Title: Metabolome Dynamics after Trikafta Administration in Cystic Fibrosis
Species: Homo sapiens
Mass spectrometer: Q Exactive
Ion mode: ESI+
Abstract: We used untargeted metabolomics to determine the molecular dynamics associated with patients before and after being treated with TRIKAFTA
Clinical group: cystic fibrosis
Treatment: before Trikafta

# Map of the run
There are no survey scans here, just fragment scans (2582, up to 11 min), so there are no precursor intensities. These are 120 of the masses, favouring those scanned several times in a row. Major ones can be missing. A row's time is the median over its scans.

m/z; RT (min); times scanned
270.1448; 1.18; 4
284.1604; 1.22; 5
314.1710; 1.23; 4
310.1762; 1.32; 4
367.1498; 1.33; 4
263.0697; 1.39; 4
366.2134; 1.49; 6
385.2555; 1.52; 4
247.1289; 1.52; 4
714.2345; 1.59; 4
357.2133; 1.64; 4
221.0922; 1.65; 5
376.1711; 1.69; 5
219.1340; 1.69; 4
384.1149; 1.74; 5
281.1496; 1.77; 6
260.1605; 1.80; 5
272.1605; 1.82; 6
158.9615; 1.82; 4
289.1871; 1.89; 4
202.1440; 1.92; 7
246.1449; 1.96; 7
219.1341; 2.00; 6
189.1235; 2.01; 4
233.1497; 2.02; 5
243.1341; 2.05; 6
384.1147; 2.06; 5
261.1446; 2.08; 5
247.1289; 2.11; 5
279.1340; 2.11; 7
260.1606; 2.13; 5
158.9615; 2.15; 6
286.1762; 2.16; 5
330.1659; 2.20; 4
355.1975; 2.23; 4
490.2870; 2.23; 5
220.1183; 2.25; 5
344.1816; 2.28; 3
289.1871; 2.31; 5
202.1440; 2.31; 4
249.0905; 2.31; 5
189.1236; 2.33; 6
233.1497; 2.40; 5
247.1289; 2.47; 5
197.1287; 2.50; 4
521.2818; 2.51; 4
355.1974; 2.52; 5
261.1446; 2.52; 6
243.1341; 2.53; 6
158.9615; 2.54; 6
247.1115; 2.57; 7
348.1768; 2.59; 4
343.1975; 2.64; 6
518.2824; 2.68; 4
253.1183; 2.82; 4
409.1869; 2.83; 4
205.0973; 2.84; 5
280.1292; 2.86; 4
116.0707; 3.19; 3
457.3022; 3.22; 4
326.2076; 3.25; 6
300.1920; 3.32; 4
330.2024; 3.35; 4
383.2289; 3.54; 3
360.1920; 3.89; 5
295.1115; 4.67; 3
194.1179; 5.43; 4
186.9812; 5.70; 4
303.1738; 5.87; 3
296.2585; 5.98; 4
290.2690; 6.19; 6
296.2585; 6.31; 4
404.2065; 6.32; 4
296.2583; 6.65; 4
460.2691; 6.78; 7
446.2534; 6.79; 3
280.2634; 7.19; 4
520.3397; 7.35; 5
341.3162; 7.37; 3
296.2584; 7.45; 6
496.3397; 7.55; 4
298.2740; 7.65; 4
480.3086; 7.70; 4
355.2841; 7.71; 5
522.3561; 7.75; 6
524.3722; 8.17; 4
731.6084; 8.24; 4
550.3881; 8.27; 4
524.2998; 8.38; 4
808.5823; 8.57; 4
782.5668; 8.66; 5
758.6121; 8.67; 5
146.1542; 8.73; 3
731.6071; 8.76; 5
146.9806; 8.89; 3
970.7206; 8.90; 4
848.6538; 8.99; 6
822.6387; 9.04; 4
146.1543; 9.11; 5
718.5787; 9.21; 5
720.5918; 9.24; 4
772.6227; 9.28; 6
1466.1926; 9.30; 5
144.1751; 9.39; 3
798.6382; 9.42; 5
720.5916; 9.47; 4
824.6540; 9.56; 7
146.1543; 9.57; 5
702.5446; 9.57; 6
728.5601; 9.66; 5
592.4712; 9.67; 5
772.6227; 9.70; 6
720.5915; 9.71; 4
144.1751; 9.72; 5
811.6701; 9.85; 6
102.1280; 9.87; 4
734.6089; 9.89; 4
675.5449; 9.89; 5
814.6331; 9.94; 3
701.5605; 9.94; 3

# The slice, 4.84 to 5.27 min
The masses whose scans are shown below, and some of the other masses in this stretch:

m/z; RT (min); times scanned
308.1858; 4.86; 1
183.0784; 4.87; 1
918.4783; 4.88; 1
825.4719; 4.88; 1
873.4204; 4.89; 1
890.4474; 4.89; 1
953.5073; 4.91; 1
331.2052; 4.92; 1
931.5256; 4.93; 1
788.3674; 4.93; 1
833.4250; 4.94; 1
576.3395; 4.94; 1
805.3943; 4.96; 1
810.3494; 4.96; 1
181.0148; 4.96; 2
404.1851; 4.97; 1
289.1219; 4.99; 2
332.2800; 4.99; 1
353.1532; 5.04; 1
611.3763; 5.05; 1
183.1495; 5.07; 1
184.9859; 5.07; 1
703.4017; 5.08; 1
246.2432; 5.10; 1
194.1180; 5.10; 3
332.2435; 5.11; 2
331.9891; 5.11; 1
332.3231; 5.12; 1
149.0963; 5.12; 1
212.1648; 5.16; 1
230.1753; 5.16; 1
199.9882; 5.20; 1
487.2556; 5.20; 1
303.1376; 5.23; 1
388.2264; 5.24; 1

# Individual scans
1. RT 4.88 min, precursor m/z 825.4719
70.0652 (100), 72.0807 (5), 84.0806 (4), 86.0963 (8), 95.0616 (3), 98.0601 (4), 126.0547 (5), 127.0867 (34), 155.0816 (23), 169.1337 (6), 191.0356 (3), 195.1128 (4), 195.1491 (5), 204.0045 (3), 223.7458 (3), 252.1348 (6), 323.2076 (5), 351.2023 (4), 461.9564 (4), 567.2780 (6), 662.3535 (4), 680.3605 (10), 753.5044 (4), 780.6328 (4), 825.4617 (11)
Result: Ion formula probably C38H65N8O12+. Confidence 0.76. Likely class: Polypeptides.
Annotated peaks: 825.4617 C38H65N8O12+ (precursor); 680.3605 C31H50N7O10+; 252.1348 C12H18N3O3+; 195.1491 C11H19N2O+; 169.1337 C9H17N2O+; 155.0816 C7H11N2O2+; 127.0867 C6H11N2O+; 126.0547 C6H8NO2+; 98.0601 C5H8NO+; 86.0963 C5H12N+; 72.0807 C4H10N+; 70.0652 C4H8N+

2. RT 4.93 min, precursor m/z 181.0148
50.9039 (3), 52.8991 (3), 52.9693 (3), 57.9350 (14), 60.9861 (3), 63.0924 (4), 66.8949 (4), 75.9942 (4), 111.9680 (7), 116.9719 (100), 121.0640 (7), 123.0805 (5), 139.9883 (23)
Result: Likely inorganic or metal-containing ion. Confidence 0.80.

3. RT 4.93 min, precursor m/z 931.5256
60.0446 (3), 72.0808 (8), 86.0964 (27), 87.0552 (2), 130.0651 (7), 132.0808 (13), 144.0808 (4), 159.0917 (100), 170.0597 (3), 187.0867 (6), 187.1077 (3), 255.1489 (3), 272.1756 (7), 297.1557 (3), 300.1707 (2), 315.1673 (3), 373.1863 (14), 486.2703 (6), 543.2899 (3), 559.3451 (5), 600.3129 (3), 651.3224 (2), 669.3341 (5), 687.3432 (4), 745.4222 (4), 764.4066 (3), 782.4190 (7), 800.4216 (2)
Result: C44H71N10O12+; most likely C44H70N10O12 as [M+H]+. No structure assigned. Confidence 0.75.
Structure candidates for C44H70N10O12 [M+H]+, most likely first: CC(C)CC(NC(=O)C(CC(C)C)NC(=O)C(CO)NC(=O)CNC(=O)CNC(=O)C(CC(C)C)NC(=O)C(Cc1c[nH]c2ccccc12)NC(=O)C(NC(=O)C(N)CO)C(C)C)C(=O)O, p=0.17; none of these, p=0.83
Annotated peaks: 272.1756 C16H22N3O+; 187.0867 C11H11N2O+; 159.0917 C10H11N2+; 144.0808 C10H10N+; 132.0808 C9H10N+; 130.0651 C9H8N+; 86.0964 C5H12N+; 72.0808 C4H10N+

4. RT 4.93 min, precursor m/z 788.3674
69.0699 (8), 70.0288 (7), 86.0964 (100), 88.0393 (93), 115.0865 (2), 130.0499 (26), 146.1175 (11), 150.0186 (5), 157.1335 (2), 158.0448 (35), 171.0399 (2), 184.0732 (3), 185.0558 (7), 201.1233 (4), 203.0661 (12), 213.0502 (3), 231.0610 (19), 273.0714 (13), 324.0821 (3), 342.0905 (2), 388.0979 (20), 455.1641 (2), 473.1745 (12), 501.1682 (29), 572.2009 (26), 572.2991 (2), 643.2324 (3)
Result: Ion formula probably C33H54N7O15+. Confidence 0.66.
Annotated peaks: 501.1682 C16H29N4O14+; 273.0714 C10H13N2O7+; 231.0610 C8H11N2O6+; 203.0661 C7H11N2O5+; 201.1233 C9H17N2O3+; 185.0558 C7H9N2O4+; 158.0448 C6H8NO4+; 150.0186 C7H4NO3+; 146.1175 C7H16NO2+; 130.0499 C5H8NO3+; 88.0393 C3H6NO2+; 86.0964 C5H12N+; 70.0288 C3H4NO+; 69.0699 C5H9+

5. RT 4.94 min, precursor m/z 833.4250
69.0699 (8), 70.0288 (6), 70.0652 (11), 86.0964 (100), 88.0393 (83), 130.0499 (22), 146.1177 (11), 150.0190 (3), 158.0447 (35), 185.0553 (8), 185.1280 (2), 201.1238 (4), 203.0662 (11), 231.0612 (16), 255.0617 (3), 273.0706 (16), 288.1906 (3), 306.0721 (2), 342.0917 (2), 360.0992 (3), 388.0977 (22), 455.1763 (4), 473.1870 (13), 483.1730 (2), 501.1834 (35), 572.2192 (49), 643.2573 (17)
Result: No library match. No formula scored well. Low-mass fragments fit 146.1177 C7H16NO2+, 130.0499 C5H8NO3+, 88.0393 C3H6NO2+, 86.0964 C5H12N+, 70.0652 C4H8N+, 70.0288 C3H4NO+, 69.0699 C5H9+. Possible markers: 86.0964 (leucine or isoleucine immonium).

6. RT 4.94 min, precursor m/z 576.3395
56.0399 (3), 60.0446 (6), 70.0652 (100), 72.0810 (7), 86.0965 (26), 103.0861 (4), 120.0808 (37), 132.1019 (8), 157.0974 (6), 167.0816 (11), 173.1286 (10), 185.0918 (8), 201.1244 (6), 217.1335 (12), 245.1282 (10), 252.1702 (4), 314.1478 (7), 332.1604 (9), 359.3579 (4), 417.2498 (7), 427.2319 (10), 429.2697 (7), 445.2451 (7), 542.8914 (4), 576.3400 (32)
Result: Tentatively CCC(C)C(NC(=O)C(CO)NC(=O)C1CCCN1C(=O)C(CC(C)C)NC(=O)C(N)Cc1ccccc1)C(=O)O or a related isomer (C29H45N5O7, [M+H]+). Confidence 0.53. Likely class: Polypeptides.
Annotated peaks: 576.3400 C29H46N5O7+ (precursor); 445.2451 C23H33N4O5+; 429.2697 C20H37N4O6+; 417.2498 C22H33N4O4+; 332.1604 C17H22N3O4+; 252.1702 C13H22N3O2+; 245.1282 C14H17N2O2+; 217.1335 C13H17N2O+; 185.0918 C8H13N2O3+; 173.1286 C8H17N2O2+; 167.0816 C8H11N2O2+; 157.0974 C7H13N2O2+; 132.1019 C6H14NO2+; 120.0808 C8H10N+; 103.0861 C4H11N2O+; 86.0965 C5H12N+; 72.0810 C4H10N+; 70.0652 C4H8N+; 60.0446 C2H6NO+

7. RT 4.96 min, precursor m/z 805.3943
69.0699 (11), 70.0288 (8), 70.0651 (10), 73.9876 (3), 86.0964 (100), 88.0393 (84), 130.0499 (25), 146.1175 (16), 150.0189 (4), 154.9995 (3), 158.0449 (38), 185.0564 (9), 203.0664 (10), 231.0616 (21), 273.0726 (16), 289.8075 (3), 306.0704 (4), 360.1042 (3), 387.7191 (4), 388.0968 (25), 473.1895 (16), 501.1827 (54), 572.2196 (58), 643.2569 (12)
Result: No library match. No formula scored well. Low-mass fragments fit 158.0449 C6H8NO4+, 146.1175 C7H16NO2+, 130.0499 C5H8NO3+, 88.0393 C3H6NO2+, 86.0964 C5H12N+, 70.0651 C4H8N+, 70.0288 C3H4NO+, 69.0699 C5H9+. Possible markers: 86.0964 (leucine or isoleucine immonium).

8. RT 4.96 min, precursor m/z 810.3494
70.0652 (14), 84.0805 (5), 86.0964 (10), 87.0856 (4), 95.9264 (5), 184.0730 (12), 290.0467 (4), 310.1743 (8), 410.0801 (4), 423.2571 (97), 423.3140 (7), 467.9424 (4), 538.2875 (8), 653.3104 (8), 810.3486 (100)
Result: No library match. No formula scored well. Low-mass fragments fit 86.0964 C5H12N+, 70.0652 C4H8N+.

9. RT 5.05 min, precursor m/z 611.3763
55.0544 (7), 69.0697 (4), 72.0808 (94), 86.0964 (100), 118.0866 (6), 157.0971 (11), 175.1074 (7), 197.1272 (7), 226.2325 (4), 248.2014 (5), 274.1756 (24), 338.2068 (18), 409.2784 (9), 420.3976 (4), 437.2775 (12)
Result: C29H51N6O8+; most likely C29H50N6O8 as [M+H]+. No structure assigned. Confidence 0.85. Likely class: Polypeptides.
Structure candidates for C29H50N6O8 [M+H]+, most likely first: CCC(C)C(NC(=O)C(CC(C)C)NC(=O)C1CCC(=O)N1)C(=O)NC(C(=O)NCC(=O)NC(C(=O)O)C(C)C)C(C)C (in silico), p=0.07; CCC(C)C(NC(=O)C1CCC(=O)N1)C(=O)NC(C(=O)NC(C(=O)NCC(=O)NC(C(=O)O)C(C)C)C(C)C)C(C)CC (in silico), p=0.03; none of these, p=0.90
Annotated peaks: 338.2068 C17H28N3O4+; 274.1756 C12H24N3O4+; 248.2014 C16H26NO+; 175.1074 C7H15N2O3+; 157.0971 C7H13N2O2+; 118.0866 C5H12NO2+; 86.0964 C5H12N+; 72.0808 C4H10N+; 69.0697 C5H9+; 55.0544 C4H7+

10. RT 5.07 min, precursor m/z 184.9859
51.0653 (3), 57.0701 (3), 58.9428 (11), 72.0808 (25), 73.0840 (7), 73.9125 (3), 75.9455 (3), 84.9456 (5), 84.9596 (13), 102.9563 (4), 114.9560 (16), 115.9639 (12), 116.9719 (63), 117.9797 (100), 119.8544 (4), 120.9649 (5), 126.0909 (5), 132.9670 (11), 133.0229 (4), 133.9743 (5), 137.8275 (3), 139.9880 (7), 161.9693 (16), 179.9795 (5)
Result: Likely inorganic or metal-containing ion. Confidence 0.80.

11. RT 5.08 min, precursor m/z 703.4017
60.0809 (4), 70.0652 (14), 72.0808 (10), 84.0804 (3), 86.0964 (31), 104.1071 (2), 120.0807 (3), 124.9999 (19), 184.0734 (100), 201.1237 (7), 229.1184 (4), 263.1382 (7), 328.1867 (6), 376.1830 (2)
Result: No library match. No formula scored well. Low-mass fragments fit 86.0964 C5H12N+, 72.0808 C4H10N+, 70.0652 C4H8N+.

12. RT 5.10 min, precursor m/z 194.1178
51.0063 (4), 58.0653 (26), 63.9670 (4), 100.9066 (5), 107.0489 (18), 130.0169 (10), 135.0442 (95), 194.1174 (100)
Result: Tentatively (4-carboxyphenyl)methyl-trimethylazanium, C[N+](C)(C)Cc1ccc(C(=O)O)cc1 (C11H16NO2, [M]+). Confidence 0.57.
Structure candidates for C11H16NO2 [M]+, most likely first: (4-carboxyphenyl)methyl-trimethylazanium, C[N+](C)(C)Cc1ccc(C(=O)O)cc1, p=0.57; (3-carboxyphenyl)methyl-trimethylazanium, C[N+](C)(C)Cc1cccc(C(=O)O)c1, p=0.06; none of these, p=0.37
Annotated peaks: 194.1174 C11H16NO2+ (precursor); 135.0442 C8H7O2+ loss of C3H9N; 107.0489 C7H7O+ loss of C4H9NO; 58.0653 C3H8N+

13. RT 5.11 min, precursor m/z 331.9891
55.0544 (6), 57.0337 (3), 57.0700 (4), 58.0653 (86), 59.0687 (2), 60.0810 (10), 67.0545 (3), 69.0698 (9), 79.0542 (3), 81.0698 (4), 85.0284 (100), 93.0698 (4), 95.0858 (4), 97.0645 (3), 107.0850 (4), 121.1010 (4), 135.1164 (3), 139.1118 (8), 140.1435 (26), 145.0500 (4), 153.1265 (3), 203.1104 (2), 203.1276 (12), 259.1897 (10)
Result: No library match. No formula scored well. Low-mass fragments fit 85.0284 C4H5O2+, 69.0698 C5H9+, 60.0810 C3H10N+, 58.0653 C3H8N+, 55.0544 C4H7+. Possible markers: 85.0284 (the acylcarnitine marker).

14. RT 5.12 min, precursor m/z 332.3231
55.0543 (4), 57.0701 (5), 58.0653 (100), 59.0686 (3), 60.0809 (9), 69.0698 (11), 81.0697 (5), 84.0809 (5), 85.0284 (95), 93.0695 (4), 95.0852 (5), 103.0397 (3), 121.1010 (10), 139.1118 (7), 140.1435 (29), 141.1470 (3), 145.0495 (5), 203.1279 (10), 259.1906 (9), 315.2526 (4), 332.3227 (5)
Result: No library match. No formula scored well. Low-mass fragments fit 121.1010 C9H13+, 85.0284 C4H5O2+, 69.0698 C5H9+, 60.0809 C3H10N+, 58.0653 C3H8N+, 57.0701 C4H9+. Possible markers: 85.0284 (the acylcarnitine marker).

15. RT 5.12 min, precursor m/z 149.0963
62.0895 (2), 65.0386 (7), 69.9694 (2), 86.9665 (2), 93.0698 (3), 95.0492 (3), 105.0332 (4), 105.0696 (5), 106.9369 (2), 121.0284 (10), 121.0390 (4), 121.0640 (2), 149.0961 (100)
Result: The ion is C10H13O+. Confidence 0.98.
Structure candidates, most likely first: 4-butoxyphenol, CCCCOc1ccc(O)cc1 as [M+H-H2O]+, p=0.12; Cuminaldehyde, CC(C)c1ccc(C=O)cc1 as [M+H]+, p=0.04; none of these, p=0.84
Annotated peaks: 149.0961 C10H13O+ (precursor); 121.0640 C8H9O+ loss of C2H4; 105.0696 C8H9+ loss of C2H4O; 105.0332 C7H5O+ loss of C3H8; 95.0492 C6H7O+ loss of C4H6; 93.0698 C7H9+ loss of C3H4O; 65.0386 C5H5+ loss of C5H8O

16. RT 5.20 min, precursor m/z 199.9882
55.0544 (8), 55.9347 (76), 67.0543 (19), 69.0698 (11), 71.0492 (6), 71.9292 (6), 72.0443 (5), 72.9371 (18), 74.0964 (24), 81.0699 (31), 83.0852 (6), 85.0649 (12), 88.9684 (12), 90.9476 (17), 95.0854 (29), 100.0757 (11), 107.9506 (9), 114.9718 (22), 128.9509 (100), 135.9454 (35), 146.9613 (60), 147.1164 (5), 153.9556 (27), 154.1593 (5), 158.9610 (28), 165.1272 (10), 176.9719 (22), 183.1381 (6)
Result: Likely inorganic or metal-containing ion. Confidence 0.80.

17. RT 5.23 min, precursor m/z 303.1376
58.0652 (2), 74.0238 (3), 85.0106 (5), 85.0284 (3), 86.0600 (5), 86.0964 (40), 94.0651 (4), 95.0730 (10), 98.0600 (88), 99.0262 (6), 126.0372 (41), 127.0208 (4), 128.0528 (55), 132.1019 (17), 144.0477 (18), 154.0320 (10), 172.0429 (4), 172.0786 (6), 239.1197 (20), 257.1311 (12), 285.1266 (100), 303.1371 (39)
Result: C13H23N2O4S+; most likely C13H22N2O4S as [M+H]+. No structure assigned. Confidence 0.81. Likely class: Carboxylic acids and derivatives.
Annotated peaks: 303.1371 C13H23N2O4S+ (precursor); 285.1266 C13H21N2O3S+ loss of H2O; 257.1311 C12H21N2O2S+ loss of CH2O2; 172.0786 C8H14NOS+; 154.0320 C7H8NOS+; 144.0477 C6H10NOS+; 132.1019 C6H14NO2+; 128.0528 C6H10NS+; 126.0372 C6H8NS+; 99.0262 C5H7S+; 98.0600 C5H8NO+; 94.0651 C6H8N+; 86.0964 C5H12N+; 86.0600 C4H8NO+; 85.0106 C4H5S+

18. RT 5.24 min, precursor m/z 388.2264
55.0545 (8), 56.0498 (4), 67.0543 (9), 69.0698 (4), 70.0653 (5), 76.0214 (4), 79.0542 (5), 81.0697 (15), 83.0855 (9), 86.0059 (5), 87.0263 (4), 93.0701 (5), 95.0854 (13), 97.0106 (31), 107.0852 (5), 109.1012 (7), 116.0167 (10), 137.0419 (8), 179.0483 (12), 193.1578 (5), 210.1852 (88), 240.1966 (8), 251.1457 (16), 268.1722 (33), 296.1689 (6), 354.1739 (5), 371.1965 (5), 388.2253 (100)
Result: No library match. Tentative formulas, best first: C18H34N3O4S+, score 0.88. If right, neutral C18H33N3O4S, [M+H]+. If C18H34N3O4S+: assigned product ions: 296.1689 C16H26NO2S+, 268.1722 C15H26NOS+, 251.1457 C15H23OS+, 240.1966 C14H26NO2+, 210.1852 C13H24NO+, 193.1578 C13H21O+, 137.0419 C8H9S+, 116.0167 C4H6NOS+, 109.1012 C8H13+, 107.0852 C8H11+, 97.0106 C5H5S+, 95.0854 C7H11+, 93.0701 C7H9+, 87.0263 C4H7S+, 86.0059 C3H4NS+, 83.0855 C6H11+, 81.0697 C6H9+, 79.0542 C6H7+, 76.0214 C2H6NS+, 70.0653 C4H8N+, 69.0698 C5H9+, 67.0543 C5H7+, 56.0498 C3H6N+, 55.0545 C4H7+.

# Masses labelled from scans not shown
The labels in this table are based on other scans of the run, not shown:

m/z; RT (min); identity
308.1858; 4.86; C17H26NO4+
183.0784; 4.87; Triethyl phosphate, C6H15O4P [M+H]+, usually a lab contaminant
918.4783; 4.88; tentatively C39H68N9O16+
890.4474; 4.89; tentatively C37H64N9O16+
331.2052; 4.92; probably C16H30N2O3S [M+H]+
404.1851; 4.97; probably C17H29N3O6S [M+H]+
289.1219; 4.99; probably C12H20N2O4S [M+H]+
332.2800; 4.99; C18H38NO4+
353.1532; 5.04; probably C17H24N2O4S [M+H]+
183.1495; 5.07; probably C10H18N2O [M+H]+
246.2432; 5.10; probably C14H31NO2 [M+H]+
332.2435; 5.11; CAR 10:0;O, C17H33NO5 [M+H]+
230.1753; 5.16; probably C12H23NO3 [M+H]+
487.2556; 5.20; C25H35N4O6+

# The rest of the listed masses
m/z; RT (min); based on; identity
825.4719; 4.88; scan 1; tentatively C38H65N8O12+
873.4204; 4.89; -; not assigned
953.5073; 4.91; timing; probably [M+Na]+ of the molecule that gives 931.5256 (C44H70N10O12)
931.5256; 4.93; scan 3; probably C44H70N10O12 [M+H]+
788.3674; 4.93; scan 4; tentatively C33H54N7O15+
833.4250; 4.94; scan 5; not assigned
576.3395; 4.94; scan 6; tentatively CCC(C)C(NC(=O)C(CO)NC(=O)C1CCCN1C(=O)C(CC(C)C)NC(=O)C(N)Cc1ccccc1)C(=O)O or an isomer, C29H45N5O7 [M+H]+
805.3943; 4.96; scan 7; not assigned
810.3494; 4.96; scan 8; not assigned
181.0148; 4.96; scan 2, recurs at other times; probably an inorganic or metal-containing ion (perhaps background, or a peak's tail)
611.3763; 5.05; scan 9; probably C29H50N6O8 [M+H]+
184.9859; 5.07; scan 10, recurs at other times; probably an inorganic or metal-containing ion (perhaps background, or a peak's tail)
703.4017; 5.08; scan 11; not assigned
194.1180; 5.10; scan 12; tentatively (4-carboxyphenyl)methyl-trimethylazanium, C11H16NO2 [M]+, usually a lab contaminant
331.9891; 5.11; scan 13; not assigned
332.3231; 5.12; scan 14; not assigned
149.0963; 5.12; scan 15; C10H13O+
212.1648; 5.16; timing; probably [M+H-H2O]+ of the molecule that gives 230.1753 (C12H23NO3)
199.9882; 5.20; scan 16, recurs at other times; probably an inorganic or metal-containing ion (perhaps background, or a peak's tail)
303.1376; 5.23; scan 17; probably C13H22N2O4S [M+H]+
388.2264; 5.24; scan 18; not assigned

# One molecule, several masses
- At 4.93 min, 2 masses probably come from one molecule, C44H70N10O12: 931.5256 [M+H]+ and 953.5073 [M+Na]+.
- At 5.16 min, 2 masses probably come from one molecule, C12H23NO3: 230.1753 [M+H]+ and 212.1648 [M+H-H2O]+.